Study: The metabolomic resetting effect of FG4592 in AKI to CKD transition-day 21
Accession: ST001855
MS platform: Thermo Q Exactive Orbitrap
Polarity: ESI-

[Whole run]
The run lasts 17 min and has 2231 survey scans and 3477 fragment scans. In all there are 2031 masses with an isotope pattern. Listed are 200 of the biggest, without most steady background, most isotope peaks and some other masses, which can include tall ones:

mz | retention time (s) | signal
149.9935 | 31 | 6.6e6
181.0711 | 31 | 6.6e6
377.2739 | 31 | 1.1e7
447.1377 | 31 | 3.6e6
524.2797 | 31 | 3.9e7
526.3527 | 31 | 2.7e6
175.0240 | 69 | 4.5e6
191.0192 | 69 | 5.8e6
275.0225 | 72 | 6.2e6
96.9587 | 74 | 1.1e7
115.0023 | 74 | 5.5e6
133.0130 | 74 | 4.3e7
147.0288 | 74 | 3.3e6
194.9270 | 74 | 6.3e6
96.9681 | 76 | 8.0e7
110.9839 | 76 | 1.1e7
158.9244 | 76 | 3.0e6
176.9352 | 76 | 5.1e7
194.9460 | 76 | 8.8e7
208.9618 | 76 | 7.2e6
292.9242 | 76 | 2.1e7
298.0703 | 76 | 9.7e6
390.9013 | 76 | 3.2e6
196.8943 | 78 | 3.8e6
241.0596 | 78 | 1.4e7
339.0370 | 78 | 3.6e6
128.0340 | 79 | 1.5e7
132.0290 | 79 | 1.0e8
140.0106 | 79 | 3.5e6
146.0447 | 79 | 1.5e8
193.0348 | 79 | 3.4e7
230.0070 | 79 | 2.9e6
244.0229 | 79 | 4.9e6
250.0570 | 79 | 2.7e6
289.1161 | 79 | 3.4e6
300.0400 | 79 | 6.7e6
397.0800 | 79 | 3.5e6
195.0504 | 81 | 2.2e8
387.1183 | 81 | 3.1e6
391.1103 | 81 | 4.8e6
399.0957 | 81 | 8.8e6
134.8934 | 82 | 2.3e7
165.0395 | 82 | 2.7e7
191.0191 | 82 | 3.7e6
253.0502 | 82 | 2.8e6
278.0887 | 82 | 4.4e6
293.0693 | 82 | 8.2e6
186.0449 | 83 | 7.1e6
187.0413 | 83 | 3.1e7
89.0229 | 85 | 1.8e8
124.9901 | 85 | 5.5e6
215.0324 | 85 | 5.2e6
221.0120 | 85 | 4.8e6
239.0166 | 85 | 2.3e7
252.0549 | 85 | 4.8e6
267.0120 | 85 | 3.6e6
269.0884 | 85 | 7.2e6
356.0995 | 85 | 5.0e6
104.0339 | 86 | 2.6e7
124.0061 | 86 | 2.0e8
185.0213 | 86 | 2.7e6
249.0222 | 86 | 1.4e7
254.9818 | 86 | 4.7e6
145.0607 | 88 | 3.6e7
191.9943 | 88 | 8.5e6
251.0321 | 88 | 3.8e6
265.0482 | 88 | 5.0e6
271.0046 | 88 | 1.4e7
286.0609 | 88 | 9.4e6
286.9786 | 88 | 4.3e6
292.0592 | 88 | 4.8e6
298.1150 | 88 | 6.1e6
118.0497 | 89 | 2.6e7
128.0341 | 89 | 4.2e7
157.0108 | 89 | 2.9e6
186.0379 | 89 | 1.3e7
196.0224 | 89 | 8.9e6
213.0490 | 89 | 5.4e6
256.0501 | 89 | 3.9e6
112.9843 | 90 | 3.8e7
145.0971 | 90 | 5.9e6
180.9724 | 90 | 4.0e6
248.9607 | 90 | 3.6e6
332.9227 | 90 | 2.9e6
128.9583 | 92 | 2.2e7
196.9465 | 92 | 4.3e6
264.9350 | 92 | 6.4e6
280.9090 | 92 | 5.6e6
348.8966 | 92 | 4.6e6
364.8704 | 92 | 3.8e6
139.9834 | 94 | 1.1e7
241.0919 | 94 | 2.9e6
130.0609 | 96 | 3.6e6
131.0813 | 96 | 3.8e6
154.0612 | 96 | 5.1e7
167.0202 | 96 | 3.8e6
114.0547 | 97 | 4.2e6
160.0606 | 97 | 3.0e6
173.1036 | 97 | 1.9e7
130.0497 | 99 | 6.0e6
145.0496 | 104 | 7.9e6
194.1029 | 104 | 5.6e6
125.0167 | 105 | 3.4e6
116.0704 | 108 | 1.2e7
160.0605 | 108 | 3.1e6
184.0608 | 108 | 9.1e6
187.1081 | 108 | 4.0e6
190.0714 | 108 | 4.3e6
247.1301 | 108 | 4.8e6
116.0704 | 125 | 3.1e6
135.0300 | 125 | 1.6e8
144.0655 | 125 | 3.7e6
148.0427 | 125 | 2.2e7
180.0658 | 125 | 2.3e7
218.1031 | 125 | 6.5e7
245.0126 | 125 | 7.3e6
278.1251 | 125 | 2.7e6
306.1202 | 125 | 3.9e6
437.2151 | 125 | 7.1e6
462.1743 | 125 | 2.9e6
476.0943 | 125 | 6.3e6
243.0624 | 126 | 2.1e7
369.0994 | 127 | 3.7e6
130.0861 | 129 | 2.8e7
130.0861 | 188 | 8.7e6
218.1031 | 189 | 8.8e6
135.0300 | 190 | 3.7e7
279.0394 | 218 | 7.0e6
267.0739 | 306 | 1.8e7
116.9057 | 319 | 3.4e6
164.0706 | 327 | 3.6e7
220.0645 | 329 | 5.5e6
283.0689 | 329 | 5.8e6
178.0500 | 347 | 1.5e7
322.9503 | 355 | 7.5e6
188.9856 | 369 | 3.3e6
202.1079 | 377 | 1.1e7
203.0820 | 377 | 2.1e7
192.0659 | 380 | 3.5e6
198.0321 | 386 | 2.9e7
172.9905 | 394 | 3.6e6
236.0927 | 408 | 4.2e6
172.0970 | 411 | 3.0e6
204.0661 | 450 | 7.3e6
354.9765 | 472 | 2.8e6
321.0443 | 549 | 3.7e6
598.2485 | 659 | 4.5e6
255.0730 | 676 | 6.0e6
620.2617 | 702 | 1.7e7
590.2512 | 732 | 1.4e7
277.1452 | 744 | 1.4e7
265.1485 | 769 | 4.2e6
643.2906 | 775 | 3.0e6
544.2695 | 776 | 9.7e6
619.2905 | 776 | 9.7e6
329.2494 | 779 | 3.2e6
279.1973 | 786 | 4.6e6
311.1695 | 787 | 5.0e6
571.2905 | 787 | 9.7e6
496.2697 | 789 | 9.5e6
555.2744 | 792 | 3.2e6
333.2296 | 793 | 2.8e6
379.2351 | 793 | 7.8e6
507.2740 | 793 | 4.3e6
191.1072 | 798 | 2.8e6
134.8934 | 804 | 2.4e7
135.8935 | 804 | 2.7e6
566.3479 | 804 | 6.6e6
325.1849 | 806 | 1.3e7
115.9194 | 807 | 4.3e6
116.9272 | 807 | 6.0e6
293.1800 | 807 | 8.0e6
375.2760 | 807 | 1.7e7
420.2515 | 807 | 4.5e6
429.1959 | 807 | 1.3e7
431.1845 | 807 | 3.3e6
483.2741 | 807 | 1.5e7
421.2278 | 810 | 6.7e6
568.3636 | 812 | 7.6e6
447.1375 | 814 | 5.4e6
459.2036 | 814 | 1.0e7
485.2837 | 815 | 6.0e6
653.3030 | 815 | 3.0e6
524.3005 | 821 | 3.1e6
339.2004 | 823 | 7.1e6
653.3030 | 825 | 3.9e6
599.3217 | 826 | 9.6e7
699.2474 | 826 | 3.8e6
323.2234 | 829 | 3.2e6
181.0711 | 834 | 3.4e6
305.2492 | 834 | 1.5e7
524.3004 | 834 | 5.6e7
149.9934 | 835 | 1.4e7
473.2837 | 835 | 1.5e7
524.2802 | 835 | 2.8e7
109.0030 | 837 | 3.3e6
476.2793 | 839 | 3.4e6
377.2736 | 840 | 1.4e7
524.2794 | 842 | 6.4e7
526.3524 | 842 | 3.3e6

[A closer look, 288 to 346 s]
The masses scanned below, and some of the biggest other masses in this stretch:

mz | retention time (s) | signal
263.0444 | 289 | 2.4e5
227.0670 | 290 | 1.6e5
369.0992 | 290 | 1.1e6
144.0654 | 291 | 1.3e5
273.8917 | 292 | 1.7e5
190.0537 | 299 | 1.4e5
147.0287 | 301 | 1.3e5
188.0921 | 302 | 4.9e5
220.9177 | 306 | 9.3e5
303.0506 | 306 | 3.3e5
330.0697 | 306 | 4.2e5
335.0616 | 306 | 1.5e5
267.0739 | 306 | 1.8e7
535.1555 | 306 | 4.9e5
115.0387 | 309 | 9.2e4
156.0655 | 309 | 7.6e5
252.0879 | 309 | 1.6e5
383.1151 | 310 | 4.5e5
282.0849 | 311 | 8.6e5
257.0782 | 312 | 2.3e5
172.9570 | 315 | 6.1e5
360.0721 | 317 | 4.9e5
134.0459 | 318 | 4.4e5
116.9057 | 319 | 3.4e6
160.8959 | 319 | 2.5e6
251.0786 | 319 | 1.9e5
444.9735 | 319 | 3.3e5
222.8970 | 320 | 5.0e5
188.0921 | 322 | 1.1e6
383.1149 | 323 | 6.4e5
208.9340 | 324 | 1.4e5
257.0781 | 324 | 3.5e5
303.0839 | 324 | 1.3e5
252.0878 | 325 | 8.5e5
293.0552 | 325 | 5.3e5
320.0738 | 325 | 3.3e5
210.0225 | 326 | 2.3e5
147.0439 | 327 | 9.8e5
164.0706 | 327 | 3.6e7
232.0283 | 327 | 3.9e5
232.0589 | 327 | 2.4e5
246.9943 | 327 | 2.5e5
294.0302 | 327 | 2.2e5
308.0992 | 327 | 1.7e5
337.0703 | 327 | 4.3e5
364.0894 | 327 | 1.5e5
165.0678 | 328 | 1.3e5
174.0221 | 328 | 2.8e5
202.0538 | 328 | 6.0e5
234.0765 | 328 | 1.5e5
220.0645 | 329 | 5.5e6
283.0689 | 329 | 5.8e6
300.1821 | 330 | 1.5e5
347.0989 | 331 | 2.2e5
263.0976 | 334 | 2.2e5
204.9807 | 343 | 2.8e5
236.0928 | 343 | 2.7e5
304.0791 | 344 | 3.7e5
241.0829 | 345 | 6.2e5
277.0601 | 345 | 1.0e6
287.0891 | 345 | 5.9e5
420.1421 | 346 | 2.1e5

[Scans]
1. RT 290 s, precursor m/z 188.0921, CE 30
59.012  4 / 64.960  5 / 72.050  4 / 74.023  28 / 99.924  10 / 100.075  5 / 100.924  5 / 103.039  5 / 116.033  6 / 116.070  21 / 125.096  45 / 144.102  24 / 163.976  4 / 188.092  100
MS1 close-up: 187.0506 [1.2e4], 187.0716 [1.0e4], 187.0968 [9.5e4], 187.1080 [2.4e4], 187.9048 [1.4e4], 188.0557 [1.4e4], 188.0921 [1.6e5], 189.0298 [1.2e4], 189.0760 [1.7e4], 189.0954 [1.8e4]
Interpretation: The ion is C8H14NO4-. Likely class: Carboxylic acids and derivatives.
Peak formulas, by exact mass:
59.012 C2H3O2-
74.023 C2H4NO2-
100.075 C5H10NO- (C3H4O3 lost)
103.039 C4H7O3- (C4H7NO lost)
116.033 C4H6NO3- (C4H8O lost)
116.070 C5H10NO2- (C3H4O2 lost)
144.102 C7H14NO2- (CO2 lost)
188.092 C8H14NO4- precursor

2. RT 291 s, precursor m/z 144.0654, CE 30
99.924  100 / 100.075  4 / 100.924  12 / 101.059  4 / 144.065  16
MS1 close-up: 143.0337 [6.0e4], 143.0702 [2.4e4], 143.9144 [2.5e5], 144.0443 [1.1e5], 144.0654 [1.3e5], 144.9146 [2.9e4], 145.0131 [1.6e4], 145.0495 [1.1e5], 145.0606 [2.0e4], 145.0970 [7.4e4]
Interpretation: The ion is C6H10NO3-. Much of the strong signal is not assigned to this ion. The spectrum may be mixed.

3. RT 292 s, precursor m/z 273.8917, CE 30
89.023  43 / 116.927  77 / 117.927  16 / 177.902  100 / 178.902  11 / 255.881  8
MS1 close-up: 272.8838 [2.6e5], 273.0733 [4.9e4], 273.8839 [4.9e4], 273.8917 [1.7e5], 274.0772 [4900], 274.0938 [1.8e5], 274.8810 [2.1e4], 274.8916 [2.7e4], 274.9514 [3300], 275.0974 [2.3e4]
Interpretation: Likely inorganic or metal-containing ion. The spectrum may be mixed.

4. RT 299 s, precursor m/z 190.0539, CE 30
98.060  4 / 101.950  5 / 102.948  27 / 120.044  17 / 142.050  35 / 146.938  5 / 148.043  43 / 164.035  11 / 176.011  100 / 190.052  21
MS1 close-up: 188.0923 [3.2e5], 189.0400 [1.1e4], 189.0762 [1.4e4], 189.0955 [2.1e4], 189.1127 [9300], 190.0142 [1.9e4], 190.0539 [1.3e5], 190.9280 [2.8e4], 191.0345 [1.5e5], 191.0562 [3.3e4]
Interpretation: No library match. No confident formula. Losses from the precursor: C2H2O to 148.043, CH4S to 142.050.

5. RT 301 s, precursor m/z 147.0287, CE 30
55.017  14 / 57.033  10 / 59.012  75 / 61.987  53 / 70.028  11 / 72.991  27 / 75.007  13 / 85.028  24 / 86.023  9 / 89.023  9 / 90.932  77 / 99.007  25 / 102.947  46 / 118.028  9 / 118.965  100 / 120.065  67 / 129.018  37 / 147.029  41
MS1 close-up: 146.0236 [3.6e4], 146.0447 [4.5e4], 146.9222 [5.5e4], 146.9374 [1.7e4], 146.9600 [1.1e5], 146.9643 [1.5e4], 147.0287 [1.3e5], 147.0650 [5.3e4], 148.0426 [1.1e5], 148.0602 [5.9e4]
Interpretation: Ion formula probably C5H7O5-. Much of the strong signal is not assigned to this ion. The spectrum may be mixed.

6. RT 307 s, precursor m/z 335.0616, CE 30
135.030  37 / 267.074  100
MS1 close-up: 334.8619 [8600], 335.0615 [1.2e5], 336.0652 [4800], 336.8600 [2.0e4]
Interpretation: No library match. Tentative formulas, best first: C11H16N2O8P- 0.26.

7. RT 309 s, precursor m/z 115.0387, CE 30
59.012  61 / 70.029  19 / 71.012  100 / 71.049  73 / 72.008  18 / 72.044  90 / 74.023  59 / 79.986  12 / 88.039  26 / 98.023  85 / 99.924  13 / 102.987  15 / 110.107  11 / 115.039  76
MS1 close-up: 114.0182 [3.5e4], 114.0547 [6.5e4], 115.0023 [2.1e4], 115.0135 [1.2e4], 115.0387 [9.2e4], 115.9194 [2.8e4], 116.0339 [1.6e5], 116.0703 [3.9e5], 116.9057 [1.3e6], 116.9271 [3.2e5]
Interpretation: Ion formula probably C5H7O3-. The call may need more than this one scan.

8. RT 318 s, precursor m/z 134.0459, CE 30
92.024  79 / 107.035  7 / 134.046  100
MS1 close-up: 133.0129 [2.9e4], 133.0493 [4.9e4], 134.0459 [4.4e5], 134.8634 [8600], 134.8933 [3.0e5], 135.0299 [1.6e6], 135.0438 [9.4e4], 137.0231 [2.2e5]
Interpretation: The ion is C5H4N5-.
Peak formulas, by exact mass:
92.024 C4H2N3- (CH2N2 lost)
107.035 C4H3N4- (HCN lost)
134.046 C5H4N5- precursor

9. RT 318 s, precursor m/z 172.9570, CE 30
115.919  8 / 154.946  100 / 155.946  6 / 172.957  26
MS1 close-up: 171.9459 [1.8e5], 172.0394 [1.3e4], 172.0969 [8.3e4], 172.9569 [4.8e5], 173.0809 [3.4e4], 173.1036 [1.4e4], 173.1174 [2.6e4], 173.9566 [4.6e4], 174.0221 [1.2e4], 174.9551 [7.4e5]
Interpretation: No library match. Tentative formulas, best first: C5H2ClN2OS- 0.37. Losses from the precursor: H2O to 154.946.

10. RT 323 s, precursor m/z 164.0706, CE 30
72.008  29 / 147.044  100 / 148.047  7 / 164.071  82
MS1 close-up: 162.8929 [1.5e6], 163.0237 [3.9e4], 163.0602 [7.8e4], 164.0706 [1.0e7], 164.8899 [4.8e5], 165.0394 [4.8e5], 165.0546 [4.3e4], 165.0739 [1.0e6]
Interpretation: The ion is C9H10NO2-.
Peak formulas, by exact mass:
72.008 C2H2NO2- (C7H8 lost)
147.044 C9H7O2- (NH3 lost)
164.071 C9H10NO2- precursor

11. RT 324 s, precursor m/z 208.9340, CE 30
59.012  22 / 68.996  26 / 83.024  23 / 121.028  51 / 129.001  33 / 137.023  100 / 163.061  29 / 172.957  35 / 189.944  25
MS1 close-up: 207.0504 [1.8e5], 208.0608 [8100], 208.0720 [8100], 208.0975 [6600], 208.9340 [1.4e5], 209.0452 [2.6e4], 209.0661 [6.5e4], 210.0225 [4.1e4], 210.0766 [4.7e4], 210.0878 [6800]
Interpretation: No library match. No confident formula. Losses from the precursor: HCl to 172.957.

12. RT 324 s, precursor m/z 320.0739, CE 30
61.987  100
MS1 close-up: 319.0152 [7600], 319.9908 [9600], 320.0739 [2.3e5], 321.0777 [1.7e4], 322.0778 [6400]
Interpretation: Ion formula probably C13H15NNaO7-. This ion alone may not settle the call.

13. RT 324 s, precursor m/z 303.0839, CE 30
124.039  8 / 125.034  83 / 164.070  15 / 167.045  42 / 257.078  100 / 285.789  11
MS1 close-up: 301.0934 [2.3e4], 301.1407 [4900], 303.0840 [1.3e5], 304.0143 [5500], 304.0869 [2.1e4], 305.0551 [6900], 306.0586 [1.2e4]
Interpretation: The ion is C11H15N2O8-.
Peak formulas, by exact mass:
124.039 C6H6NO2-
125.034 C5H5N2O2-
164.070 C9H10NO2-
167.045 C7H7N2O3-
257.078 C10H13N2O6- (CH2O2 lost)

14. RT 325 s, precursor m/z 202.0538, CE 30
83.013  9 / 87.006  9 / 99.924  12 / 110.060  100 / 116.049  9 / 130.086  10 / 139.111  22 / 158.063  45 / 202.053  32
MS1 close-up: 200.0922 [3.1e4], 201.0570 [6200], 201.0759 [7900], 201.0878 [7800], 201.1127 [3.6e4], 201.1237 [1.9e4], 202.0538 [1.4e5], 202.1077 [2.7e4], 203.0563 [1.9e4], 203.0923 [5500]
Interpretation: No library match. Tentative formulas, best first: C8H12NO3S- 0.89. Top candidate: [M-H]- of C8H13NO3S. Assuming C8H12NO3S-: peaks explained: 158.063 C7H12NOS-, 130.086 C6H12NO2-, 116.049 C8H6N-, 110.060 C6H8NO-, 87.006 C3H3O3-, 83.013 C4H3O2-. Losses from the precursor: CO2 to 158.063.

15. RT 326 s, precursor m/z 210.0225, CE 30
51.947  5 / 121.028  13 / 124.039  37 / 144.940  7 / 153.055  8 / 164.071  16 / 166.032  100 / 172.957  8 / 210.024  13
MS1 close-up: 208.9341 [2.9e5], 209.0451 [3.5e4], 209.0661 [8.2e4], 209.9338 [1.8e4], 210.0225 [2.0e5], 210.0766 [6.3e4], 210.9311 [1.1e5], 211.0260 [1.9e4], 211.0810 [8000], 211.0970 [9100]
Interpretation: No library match. Tentative formulas, best first: C9H8NO3S- 0.91. Top candidate: [M-H]- of C9H9NO3S. Assuming C9H8NO3S-: fragments: 166.032 C8H8NOS-, 124.039 C6H6NO2-, 121.028 C7H5O2-. Losses from the precursor: CO2 to 166.032.

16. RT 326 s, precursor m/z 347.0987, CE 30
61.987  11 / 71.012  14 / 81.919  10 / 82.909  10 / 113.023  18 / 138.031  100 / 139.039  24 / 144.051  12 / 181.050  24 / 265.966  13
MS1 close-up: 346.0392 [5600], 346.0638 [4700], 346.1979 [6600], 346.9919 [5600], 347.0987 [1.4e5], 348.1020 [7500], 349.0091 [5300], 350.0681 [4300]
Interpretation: The ion is C14H19O10-. Likely class: Organooxygen compounds.
Peak formulas, by exact mass:
71.012 C3H3O2-
113.023 C5H5O3-
139.039 C7H7O3-
181.050 C9H9O4-

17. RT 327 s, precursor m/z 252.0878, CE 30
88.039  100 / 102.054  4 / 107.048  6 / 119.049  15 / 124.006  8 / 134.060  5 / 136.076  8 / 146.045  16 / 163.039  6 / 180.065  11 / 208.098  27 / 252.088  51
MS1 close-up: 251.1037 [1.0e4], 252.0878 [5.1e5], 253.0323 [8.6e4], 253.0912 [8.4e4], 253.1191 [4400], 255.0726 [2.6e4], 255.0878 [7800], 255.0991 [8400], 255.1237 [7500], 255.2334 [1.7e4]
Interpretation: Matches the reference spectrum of N-Lactoyl-tyrosine (N-Lac-Tyr). Formula C12H15NO5, ion [M-H]-, structure c1cc(CC(N=C(O)C(C)O)C(=O)O)ccc1O.
Peak formulas, by exact mass:
88.039 C3H6NO2-
102.054 C4H8NO2-
107.048 C7H7O- (piece *Cc1ccc(O)cc1)
119.049 C8H7O-
134.060 C8H8NO-
136.076 C8H10NO-
146.045 C5H8NO4- (piece *C(N=C(O)C(C)O)C(=O)O)
163.039 C9H7O3- (piece *C(Cc1ccc(O)cc1)C(=O)O)
180.065 C9H10NO3- (C3H4O2 lost)
208.098 C11H14NO3- (CO2 lost)
252.088 C12H14NO5- precursor

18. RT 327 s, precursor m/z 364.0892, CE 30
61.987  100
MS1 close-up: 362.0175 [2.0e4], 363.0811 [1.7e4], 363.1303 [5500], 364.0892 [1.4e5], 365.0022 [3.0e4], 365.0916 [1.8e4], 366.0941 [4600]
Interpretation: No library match. Tentative formulas, best first: C13H18NO11- 0.14; C10H22NO11S- 0.10.

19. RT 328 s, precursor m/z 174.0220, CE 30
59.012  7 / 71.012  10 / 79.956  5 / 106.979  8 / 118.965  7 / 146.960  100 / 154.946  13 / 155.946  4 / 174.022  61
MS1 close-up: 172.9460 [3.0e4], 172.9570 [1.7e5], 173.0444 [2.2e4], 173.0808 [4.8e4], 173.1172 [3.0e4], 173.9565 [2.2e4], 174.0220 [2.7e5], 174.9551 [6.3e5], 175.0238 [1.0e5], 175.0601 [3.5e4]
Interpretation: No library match. No confident formula. By mass alone: 71.012 C3H3O2-, 59.012 C2H3O2-.

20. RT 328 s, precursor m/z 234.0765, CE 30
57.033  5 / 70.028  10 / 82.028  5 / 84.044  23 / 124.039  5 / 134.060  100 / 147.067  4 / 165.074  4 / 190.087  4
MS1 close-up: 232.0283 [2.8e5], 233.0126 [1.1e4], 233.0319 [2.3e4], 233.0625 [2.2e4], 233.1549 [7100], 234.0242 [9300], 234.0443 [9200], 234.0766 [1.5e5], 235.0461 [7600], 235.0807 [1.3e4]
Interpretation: The ion is C12H12NO4-. This ion alone may not settle the call.
Peak formulas, by exact mass:
57.033 C3H5O-
70.028 C3H4NO-
82.028 C4H4NO-
84.044 C4H6NO-
124.039 C6H6NO2-
134.060 C8H8NO-
190.087 C11H12NO2- (CO2 lost)

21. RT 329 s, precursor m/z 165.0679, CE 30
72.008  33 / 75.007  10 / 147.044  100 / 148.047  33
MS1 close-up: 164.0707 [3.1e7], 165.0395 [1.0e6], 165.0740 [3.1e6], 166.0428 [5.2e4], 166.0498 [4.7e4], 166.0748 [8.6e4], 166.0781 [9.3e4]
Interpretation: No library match. No confident formula. The spectrum may be mixed.

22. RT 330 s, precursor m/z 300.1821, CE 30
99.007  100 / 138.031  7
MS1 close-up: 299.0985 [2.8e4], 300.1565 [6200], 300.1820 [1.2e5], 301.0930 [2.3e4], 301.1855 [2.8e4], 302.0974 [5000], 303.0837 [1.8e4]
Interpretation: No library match. Tentative formulas, best first: C15H26NO5- 0.42.

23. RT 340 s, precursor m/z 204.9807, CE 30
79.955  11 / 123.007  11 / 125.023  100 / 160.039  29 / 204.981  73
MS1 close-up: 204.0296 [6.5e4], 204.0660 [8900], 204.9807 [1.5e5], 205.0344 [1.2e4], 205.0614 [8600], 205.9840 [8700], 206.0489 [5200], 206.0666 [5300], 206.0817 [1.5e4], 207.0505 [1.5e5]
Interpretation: The ion is C6H5O6S-.
Peak formulas, by exact mass:
125.023 C6H5O3- (SO3 lost)
204.981 C6H5O6S- precursor

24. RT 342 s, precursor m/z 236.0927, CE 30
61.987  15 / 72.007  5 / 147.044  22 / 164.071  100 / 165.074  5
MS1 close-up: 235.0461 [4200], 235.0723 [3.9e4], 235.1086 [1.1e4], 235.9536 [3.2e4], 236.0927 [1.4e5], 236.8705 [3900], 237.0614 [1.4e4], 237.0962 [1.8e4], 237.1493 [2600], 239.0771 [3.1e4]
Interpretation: The ion is C12H14NO4-. Likely class: Carboxylic acids and derivatives.
Peak formulas, by exact mass:
72.007 C2H2NO2-
147.044 C9H7O2- (C3H7NO2 lost)
164.071 C9H10NO2- (C3H4O2 lost)

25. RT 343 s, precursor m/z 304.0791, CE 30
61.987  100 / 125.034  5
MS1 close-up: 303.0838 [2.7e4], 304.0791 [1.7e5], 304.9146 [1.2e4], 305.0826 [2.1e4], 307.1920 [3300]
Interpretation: The ion is C13H15NNaO6-. This ion alone may not settle the call.

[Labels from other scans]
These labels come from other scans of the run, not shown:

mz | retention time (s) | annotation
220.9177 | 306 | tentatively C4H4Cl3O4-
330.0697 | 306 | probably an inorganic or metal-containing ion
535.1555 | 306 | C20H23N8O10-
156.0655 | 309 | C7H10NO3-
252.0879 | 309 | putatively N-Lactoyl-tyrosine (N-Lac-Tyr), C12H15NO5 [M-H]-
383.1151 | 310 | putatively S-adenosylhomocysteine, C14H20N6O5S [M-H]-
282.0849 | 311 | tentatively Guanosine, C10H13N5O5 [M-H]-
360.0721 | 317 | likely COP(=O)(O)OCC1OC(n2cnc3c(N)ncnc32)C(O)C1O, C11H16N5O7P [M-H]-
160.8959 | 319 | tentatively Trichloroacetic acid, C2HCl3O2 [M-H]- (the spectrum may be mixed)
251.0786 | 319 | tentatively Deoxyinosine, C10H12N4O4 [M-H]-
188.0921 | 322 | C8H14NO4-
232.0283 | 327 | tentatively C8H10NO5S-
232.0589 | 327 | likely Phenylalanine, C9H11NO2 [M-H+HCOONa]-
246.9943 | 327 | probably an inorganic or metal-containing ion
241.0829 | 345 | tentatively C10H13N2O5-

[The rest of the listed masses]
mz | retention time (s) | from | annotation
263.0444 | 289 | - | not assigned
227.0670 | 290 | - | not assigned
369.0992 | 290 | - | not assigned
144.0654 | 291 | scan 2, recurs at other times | probably C6H10NO3- (the spectrum may be mixed) (perhaps background, or a peak's tail)
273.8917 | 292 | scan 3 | probably an inorganic or metal-containing ion
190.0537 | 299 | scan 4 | not assigned
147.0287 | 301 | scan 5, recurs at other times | tentatively C5H7O5- (the spectrum may be mixed) (perhaps background, or a peak's tail)
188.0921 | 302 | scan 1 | C8H14NO4-
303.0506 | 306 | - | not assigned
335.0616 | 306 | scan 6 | not assigned
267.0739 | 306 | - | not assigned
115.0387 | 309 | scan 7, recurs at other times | tentatively C5H7O3- (perhaps background, or a peak's tail)
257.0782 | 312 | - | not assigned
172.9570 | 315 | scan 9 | not assigned
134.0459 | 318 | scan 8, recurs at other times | C5H4N5- (perhaps background, or a peak's tail)
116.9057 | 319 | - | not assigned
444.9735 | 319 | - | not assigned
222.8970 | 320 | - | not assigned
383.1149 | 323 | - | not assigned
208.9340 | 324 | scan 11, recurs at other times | not assigned (perhaps background, or a peak's tail)
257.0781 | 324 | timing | probably [M-H]- of the molecule that gives 303.0839 (C10H14N2O6)
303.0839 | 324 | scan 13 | C11H15N2O8-, which with 257.0781 and 293.0552 fits [M+HCOO]- of C10H14N2O6
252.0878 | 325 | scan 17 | putatively N-Lactoyl-tyrosine (N-Lac-Tyr), C12H15NO5 [M-H]-
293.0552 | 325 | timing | probably [M+Cl]- of the molecule that gives 303.0839 (C10H14N2O6)
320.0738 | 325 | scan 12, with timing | tentatively C13H15NNaO7-, though it may just be [M+NO3]- of the molecule that gives 303.0839 (C10H14N2O6)
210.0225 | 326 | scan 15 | not assigned
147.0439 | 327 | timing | probably an in-source fragment of the molecule that gives 164.0706 (C9H10NO2-)
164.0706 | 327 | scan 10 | C9H10NO2-
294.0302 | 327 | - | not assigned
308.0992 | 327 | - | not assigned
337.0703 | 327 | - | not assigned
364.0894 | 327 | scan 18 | not assigned
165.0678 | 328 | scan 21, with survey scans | probably an isotope peak of 164.0706
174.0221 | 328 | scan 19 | not assigned
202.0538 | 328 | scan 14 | not assigned
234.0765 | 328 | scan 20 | probably C12H12NO4-
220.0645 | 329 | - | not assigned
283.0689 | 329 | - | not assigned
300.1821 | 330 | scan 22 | not assigned
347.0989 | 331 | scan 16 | C14H19O10-
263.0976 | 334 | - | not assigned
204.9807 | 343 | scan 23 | C6H5O6S-
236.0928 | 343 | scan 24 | C12H14NO4-
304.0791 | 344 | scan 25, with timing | probably C13H15NNaO6-, though it may just be [M+NO3]- of the molecule that gives 241.0829 (tentatively C10H14N2O5)
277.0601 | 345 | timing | probably [M+Cl]- of the molecule that gives 241.0829 (tentatively C10H14N2O5)
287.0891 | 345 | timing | probably [M+HCOO]- of the molecule that gives 241.0829 (tentatively C10H14N2O5)
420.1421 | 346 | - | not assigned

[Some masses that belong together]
- At 324 s, 3 masses probably come from one molecule, C10H14N2O6: 303.0839 [M+HCOO]-, 257.0781 [M-H]- and 293.0552 [M+Cl]-.
- At 345 s, 3 masses probably come from one molecule, C10H14N2O5: 241.0829 [M-H]-, 287.0891 [M+HCOO]- and 277.0601 [M+Cl]-.